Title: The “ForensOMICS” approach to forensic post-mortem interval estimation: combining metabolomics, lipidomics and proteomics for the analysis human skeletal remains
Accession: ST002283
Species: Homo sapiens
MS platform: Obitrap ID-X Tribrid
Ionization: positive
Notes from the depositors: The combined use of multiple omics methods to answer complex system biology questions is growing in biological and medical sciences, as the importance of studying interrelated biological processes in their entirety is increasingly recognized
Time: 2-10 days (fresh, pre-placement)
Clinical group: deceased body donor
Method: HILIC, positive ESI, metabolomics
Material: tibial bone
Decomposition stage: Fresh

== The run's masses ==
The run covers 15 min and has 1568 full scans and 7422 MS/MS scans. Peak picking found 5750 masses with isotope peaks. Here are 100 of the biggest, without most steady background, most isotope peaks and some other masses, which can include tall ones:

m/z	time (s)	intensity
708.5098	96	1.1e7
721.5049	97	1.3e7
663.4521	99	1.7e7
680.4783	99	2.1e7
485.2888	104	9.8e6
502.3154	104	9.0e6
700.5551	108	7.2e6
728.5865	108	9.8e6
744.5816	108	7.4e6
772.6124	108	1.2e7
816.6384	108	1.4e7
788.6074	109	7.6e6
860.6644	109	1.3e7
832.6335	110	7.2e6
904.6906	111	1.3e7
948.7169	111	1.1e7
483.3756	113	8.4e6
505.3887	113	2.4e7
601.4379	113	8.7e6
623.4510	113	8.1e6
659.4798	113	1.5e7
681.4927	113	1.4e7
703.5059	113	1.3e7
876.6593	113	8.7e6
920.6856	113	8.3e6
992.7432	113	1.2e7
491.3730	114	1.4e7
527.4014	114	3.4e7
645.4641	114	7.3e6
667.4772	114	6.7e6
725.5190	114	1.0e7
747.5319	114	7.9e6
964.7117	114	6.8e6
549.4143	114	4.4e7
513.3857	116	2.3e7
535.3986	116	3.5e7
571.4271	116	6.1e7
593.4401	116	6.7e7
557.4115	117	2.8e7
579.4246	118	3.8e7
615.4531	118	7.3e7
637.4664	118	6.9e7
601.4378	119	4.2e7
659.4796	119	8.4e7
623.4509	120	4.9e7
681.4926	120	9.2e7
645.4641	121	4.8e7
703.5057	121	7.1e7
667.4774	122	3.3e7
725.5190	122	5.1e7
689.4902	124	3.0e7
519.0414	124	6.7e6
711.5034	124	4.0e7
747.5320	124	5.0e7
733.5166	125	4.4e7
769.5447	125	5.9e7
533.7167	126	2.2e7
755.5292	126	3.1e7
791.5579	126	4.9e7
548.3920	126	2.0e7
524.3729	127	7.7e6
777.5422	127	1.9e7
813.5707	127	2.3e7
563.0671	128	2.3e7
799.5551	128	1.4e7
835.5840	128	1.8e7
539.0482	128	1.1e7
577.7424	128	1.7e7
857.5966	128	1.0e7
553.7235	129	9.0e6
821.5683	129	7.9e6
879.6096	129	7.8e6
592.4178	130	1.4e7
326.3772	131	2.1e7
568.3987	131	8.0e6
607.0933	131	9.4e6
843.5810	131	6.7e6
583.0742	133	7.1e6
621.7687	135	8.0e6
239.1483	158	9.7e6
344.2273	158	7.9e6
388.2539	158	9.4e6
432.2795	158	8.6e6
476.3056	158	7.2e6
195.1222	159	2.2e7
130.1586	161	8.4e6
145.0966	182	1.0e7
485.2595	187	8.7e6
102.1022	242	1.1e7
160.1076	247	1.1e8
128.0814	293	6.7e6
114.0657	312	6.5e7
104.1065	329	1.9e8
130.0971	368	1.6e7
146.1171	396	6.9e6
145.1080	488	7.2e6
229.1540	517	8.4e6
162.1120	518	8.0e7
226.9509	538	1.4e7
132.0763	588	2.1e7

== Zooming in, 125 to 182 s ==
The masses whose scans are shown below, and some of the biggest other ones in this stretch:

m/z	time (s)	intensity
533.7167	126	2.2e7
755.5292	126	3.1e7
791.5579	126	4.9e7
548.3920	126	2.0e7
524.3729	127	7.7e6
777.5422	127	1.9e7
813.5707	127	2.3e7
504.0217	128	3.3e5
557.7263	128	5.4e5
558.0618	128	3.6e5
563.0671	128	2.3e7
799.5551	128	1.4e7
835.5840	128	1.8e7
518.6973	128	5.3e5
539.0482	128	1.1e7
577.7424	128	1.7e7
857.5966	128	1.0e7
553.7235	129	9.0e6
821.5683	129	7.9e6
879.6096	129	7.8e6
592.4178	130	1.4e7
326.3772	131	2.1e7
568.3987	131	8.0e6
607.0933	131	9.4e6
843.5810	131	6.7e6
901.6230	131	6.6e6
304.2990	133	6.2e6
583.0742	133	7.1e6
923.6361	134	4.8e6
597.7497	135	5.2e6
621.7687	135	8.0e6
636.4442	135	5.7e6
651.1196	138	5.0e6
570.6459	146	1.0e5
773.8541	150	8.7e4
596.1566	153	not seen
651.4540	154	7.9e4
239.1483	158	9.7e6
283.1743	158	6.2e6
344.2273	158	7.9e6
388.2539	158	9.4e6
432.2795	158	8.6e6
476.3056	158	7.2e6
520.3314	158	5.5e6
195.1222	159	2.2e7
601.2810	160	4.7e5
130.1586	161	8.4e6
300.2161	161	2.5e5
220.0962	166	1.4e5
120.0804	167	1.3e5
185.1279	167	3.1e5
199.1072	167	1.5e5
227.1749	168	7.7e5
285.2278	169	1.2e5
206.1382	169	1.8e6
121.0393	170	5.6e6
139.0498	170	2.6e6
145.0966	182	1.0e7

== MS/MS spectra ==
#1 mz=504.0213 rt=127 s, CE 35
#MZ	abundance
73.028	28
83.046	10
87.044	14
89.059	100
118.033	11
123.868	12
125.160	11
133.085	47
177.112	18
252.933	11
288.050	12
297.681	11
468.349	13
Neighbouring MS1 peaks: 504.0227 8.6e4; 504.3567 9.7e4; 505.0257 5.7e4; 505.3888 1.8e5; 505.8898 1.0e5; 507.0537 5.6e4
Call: Formula: undetermined. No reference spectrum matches. The spectrum may be mixed.

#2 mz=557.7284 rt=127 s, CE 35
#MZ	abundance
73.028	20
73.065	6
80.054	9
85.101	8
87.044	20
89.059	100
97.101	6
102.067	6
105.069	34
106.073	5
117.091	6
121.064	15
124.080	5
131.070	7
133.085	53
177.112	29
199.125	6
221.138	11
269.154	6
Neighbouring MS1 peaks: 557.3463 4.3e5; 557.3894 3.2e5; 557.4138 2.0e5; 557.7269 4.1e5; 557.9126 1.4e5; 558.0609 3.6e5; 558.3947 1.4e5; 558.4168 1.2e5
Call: Formula: undetermined. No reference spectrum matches. The spectrum may be mixed.

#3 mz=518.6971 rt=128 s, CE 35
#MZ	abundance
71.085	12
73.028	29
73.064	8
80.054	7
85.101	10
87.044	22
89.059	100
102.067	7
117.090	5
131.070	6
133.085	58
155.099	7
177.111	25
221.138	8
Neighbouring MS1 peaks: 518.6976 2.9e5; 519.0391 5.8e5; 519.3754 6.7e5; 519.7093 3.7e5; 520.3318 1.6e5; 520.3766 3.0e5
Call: Formula: undetermined. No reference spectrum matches. The spectrum may be mixed.

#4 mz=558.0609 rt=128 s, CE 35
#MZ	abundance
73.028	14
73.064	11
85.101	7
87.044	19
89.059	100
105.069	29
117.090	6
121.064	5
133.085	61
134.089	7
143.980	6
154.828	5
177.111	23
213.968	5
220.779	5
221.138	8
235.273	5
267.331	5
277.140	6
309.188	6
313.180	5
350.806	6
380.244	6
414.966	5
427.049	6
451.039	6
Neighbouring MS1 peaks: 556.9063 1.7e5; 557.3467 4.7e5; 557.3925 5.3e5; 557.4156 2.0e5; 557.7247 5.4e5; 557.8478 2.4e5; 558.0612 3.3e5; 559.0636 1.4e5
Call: Formula: undetermined. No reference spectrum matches. The spectrum may be mixed.

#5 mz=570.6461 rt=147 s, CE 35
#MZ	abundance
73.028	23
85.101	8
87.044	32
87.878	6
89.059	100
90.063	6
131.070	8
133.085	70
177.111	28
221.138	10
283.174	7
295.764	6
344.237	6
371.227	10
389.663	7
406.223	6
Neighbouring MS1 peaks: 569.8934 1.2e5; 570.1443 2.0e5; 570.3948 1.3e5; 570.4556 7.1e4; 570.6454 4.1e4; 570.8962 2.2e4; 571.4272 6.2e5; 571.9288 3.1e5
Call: Formula: undetermined. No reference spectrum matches. The spectrum may be mixed.

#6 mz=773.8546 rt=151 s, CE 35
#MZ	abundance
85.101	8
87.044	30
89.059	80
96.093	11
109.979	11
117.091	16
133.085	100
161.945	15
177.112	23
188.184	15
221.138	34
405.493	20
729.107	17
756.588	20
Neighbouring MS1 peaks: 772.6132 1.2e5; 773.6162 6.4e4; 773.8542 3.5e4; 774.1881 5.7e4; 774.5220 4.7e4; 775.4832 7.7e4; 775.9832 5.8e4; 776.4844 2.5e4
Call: Formula: undetermined. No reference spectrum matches. The spectrum may be mixed.

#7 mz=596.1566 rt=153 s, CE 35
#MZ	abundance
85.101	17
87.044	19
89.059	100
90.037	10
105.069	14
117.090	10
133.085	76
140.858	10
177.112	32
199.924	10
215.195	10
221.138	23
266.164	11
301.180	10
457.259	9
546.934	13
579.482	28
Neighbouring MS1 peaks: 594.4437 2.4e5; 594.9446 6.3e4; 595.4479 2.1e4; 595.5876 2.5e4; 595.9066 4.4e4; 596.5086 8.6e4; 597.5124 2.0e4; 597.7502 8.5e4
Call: Formula: undetermined. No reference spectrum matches.

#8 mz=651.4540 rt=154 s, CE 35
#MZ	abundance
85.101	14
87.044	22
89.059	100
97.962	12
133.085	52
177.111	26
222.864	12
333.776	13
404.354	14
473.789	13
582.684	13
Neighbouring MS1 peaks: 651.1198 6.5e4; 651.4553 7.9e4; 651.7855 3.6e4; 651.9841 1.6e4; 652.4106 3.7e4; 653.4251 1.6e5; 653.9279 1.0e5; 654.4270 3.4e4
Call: Formula: undetermined. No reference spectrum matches. The spectrum may be mixed.

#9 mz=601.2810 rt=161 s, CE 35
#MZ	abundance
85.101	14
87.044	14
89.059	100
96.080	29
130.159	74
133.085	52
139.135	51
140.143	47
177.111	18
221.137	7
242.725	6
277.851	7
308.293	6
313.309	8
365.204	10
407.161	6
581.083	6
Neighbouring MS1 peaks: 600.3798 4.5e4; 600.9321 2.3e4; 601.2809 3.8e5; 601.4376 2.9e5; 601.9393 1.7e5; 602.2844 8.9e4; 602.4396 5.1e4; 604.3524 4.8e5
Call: Formula: undetermined. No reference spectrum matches.

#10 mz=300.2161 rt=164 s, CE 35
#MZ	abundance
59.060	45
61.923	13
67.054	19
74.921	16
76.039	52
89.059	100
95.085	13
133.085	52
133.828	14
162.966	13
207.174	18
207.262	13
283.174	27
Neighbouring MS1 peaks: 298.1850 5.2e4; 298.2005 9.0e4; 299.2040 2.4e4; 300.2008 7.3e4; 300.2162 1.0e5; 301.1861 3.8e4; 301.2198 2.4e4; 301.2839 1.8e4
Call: Tentative composition C16H30NO4+.
Peaks: 67.054 = C5H7+ | 76.039 = C2H6NO2+ | 95.085 = C7H11+ | 207.174 = C14H23O+

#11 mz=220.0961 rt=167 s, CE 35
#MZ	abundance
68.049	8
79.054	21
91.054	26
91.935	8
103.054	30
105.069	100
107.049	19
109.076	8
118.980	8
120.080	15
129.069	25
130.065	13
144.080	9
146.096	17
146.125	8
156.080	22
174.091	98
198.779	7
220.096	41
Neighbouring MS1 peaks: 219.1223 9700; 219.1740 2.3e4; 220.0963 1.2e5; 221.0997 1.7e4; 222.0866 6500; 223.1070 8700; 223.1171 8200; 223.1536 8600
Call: Ion formula C12H14NO3+; adduct and structure open. Likely class: Carboxylic acids and derivatives.
Peaks: 68.049 = C4H6N+ | 79.054 = C6H7+ | 91.054 = C7H7+ | 103.054 = C8H7+ | 105.069 = C8H9+ | 107.049 = C7H7O+ | 120.080 = C8H10N+ | 129.069 = C10H9+ | 130.065 = C9H8N+ | 144.080 = C10H10N+ | 146.096 = C10H12N+ | 156.080 = C11H10N+ | 174.091 = C11H12NO+ | 220.096 = C12H14NO3+ precursor

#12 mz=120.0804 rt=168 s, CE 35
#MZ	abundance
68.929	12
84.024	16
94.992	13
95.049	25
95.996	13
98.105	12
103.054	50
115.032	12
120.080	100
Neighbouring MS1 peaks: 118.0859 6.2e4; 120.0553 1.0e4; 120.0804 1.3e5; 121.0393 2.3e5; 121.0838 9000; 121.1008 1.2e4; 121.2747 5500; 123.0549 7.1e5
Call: Comes out with scan 11, which has this ion among its fragments, so it may be a piece formed before the scan. Going by this scan only: Ion formula C8H10N+; adduct and structure open. Possibly formed in the source.

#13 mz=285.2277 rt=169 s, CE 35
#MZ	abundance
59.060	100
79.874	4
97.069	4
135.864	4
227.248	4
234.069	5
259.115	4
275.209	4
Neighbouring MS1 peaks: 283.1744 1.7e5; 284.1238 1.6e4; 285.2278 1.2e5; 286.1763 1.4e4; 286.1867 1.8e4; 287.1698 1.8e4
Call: Candidate ion formulas, none certain: C14H29N4O2+, score 0.11. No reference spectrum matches.

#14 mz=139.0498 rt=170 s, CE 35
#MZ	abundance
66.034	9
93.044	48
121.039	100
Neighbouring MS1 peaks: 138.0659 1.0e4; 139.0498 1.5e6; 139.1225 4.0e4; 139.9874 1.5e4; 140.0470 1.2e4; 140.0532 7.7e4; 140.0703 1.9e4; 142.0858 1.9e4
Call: Likely Urocanic acid, O=C(O)C=Cc1cnc[nH]1 or a close isomer (C6H6N2O2, [M+H]+). Likely class: Azoles.
Peaks: 66.034 = C4H4N+ | 93.044 = C5H5N2+ | 121.039 = C6H5N2O+
Ranked candidates for C6H6N2O2 [M+H]+: Urocanic acid, O=C(O)C=Cc1cnc[nH]1 (0.39) | not listed (0.61)

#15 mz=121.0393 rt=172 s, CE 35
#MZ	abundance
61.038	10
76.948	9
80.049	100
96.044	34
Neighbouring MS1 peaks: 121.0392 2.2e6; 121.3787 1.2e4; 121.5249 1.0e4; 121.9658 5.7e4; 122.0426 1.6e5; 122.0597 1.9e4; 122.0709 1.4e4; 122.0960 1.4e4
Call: Elutes with scan 14, and together they fit one molecule, C6H6N2O2, as [M+H]+ there and [M+H-H2O]+ here. The ion is then C6H5N2O+.

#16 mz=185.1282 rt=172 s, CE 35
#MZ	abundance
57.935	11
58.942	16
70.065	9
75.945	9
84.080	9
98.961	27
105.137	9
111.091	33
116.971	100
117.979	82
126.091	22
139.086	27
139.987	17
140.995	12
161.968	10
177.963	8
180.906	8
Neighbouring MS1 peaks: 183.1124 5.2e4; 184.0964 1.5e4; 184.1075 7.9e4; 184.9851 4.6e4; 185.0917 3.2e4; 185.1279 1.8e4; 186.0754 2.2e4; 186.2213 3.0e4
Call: Tentative composition C9H17N2O2+. A better scan would help confirm this. Much of the strong signal is not assigned to this ion. The spectrum may be mixed.

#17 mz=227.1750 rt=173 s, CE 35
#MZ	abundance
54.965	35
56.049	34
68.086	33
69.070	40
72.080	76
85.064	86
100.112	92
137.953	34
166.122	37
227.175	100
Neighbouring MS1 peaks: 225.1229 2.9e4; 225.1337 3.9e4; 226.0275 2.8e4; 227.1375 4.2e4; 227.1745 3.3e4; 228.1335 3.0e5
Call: Tentative composition C12H23N2O2+. The spectrum may be mixed.
Peaks: 56.049 = C3H6N+ | 69.070 = C5H9+ | 72.080 = C4H10N+ | 85.064 = C5H9O+ | 100.112 = C6H14N+ | 166.122 = C10H16NO+ | 227.175 = C12H23N2O2+ precursor

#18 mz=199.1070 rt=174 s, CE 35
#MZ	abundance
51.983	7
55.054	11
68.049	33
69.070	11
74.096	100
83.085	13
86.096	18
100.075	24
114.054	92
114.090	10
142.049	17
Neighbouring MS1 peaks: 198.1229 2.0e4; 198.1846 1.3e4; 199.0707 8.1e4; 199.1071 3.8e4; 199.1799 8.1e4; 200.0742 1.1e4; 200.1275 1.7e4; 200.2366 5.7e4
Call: Likely formula C9H14N2O3 ([M+H]+, ion C9H15N2O3+). Likely class: Carboxylic acids and derivatives. The spectrum may be mixed.
Peaks: 55.054 = C4H7+ | 68.049 = C4H6N+ | 69.070 = C5H9+ | 74.096 = C4H12N+ | 83.085 = C6H11+ | 86.096 = C5H12N+ | 100.075 = C5H10NO+ | 114.054 = C5H8NO2+ | 114.090 = C6H12NO+ | 142.049 = C6H8NO3+

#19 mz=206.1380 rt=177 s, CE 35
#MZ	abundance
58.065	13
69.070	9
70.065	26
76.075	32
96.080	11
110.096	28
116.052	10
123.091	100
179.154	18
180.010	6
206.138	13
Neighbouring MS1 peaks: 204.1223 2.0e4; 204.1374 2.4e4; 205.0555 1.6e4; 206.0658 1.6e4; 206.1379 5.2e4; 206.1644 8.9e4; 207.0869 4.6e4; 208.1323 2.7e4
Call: Ion formula C9H20NO4+; adduct and structure open. The spectrum may be mixed.

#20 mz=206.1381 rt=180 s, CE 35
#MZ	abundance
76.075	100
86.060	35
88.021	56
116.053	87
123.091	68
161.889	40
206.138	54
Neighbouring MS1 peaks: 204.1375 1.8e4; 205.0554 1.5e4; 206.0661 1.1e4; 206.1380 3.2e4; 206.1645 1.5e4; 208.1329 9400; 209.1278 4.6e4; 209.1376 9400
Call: Ion formula C9H20NO4+; adduct and structure open. A better scan would help confirm this.

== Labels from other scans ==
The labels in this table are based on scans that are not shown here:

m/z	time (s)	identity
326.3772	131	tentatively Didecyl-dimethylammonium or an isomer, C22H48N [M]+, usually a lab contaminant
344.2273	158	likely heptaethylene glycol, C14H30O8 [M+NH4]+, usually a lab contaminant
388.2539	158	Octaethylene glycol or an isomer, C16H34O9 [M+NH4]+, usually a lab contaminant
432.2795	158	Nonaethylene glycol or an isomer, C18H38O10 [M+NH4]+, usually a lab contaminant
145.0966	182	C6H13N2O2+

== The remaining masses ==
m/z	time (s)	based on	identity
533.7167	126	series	likely an ethoxylated polymer, in a series with steps of C2H4O
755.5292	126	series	likely an ethoxylated polymer, in a series with steps of C2H4O
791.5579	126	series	likely an ethoxylated polymer, in a series with steps of C2H4O
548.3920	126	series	likely an ethoxylated polymer, in a series with steps of C2H4O
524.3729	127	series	likely an ethoxylated polymer, in a series with steps of C2H4O
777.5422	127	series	likely an ethoxylated polymer, in a series with steps of C2H4O
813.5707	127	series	likely an ethoxylated polymer, in a series with steps of C2H4O
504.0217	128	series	likely an ethoxylated polymer, in a series with steps of C2H4O
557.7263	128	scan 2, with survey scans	probably an isotope peak of 557.3909
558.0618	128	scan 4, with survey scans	probably an isotope peak of 557.3909
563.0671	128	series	likely an ethoxylated polymer, in a series with steps of C2H4O
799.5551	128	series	likely an ethoxylated polymer, in a series with steps of C2H4O
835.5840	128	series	likely an ethoxylated polymer, in a series with steps of C2H4O
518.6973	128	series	likely an ethoxylated polymer, in a series with steps of C2H4O
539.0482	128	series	likely an ethoxylated polymer, in a series with steps of C2H4O
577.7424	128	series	likely an ethoxylated polymer, in a series with steps of C2H4O
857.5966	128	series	likely an ethoxylated polymer, in a series with steps of C2H4O
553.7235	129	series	likely an ethoxylated polymer, in a series with steps of C2H4O
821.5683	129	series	likely an ethoxylated polymer, in a series with steps of C2H4O
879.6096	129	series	likely an ethoxylated polymer, in a series with steps of C2H4O
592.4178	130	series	likely an ethoxylated polymer, in a series with steps of C2H4O
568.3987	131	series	likely an ethoxylated polymer, in a series with steps of C2H4O
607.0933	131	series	likely an ethoxylated polymer, in a series with steps of C2H4O
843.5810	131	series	likely an ethoxylated polymer, in a series with steps of C2H4O
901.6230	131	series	likely an ethoxylated polymer, in a series with steps of C2H4O
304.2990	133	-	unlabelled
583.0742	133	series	likely an ethoxylated polymer, in a series with steps of C2H4O
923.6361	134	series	likely an ethoxylated polymer, in a series with steps of C2H4O
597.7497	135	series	likely an ethoxylated polymer, in a series with steps of C2H4O
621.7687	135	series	likely an ethoxylated polymer, in a series with steps of C2H4O
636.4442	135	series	likely an ethoxylated polymer, in a series with steps of C2H4O
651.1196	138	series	likely an ethoxylated polymer, in a series with steps of C2H4O
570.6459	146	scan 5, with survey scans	probably an isotope peak of 570.1445
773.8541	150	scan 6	unlabelled
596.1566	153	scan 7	unlabelled
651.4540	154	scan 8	unlabelled
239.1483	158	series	likely an ethoxylated polymer, in a series with steps of C2H4O
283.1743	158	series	likely an ethoxylated polymer, in a series with steps of C2H4O
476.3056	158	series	likely an ethoxylated polymer, in a series with steps of C2H4O
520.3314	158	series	likely an ethoxylated polymer, in a series with steps of C2H4O
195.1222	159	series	likely an ethoxylated polymer, in a series with steps of C2H4O
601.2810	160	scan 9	unlabelled
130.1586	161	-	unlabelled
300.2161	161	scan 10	tentatively C16H30NO4+
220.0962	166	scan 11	C12H14NO3+
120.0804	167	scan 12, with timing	C8H10N+, probably an in-source fragment of the molecule that gives 220.0962 (C12H14NO3+)
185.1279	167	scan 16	tentatively C9H17N2O2+ (the spectrum may be mixed)
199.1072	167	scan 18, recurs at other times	probably C9H14N2O3 [M+H]+ (the spectrum may be mixed) (perhaps background, or a peak's tail)
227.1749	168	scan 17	tentatively C12H23N2O2+ (the spectrum may be mixed)
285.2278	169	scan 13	unlabelled
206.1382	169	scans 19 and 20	probably C9H20NO4+ (the spectrum may be mixed)
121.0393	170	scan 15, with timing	probably [M+H-H2O]+ of the molecule that gives 139.0498 (likely Urocanic acid or an isomer)
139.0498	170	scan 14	likely Urocanic acid or an isomer, C6H6N2O2 [M+H]+

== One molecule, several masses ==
- At 170 s, 2 masses probably come from one molecule, likely Urocanic acid or an isomer (C6H6N2O2): 139.0498 [M+H]+ and 121.0393 [M+H-H2O]+.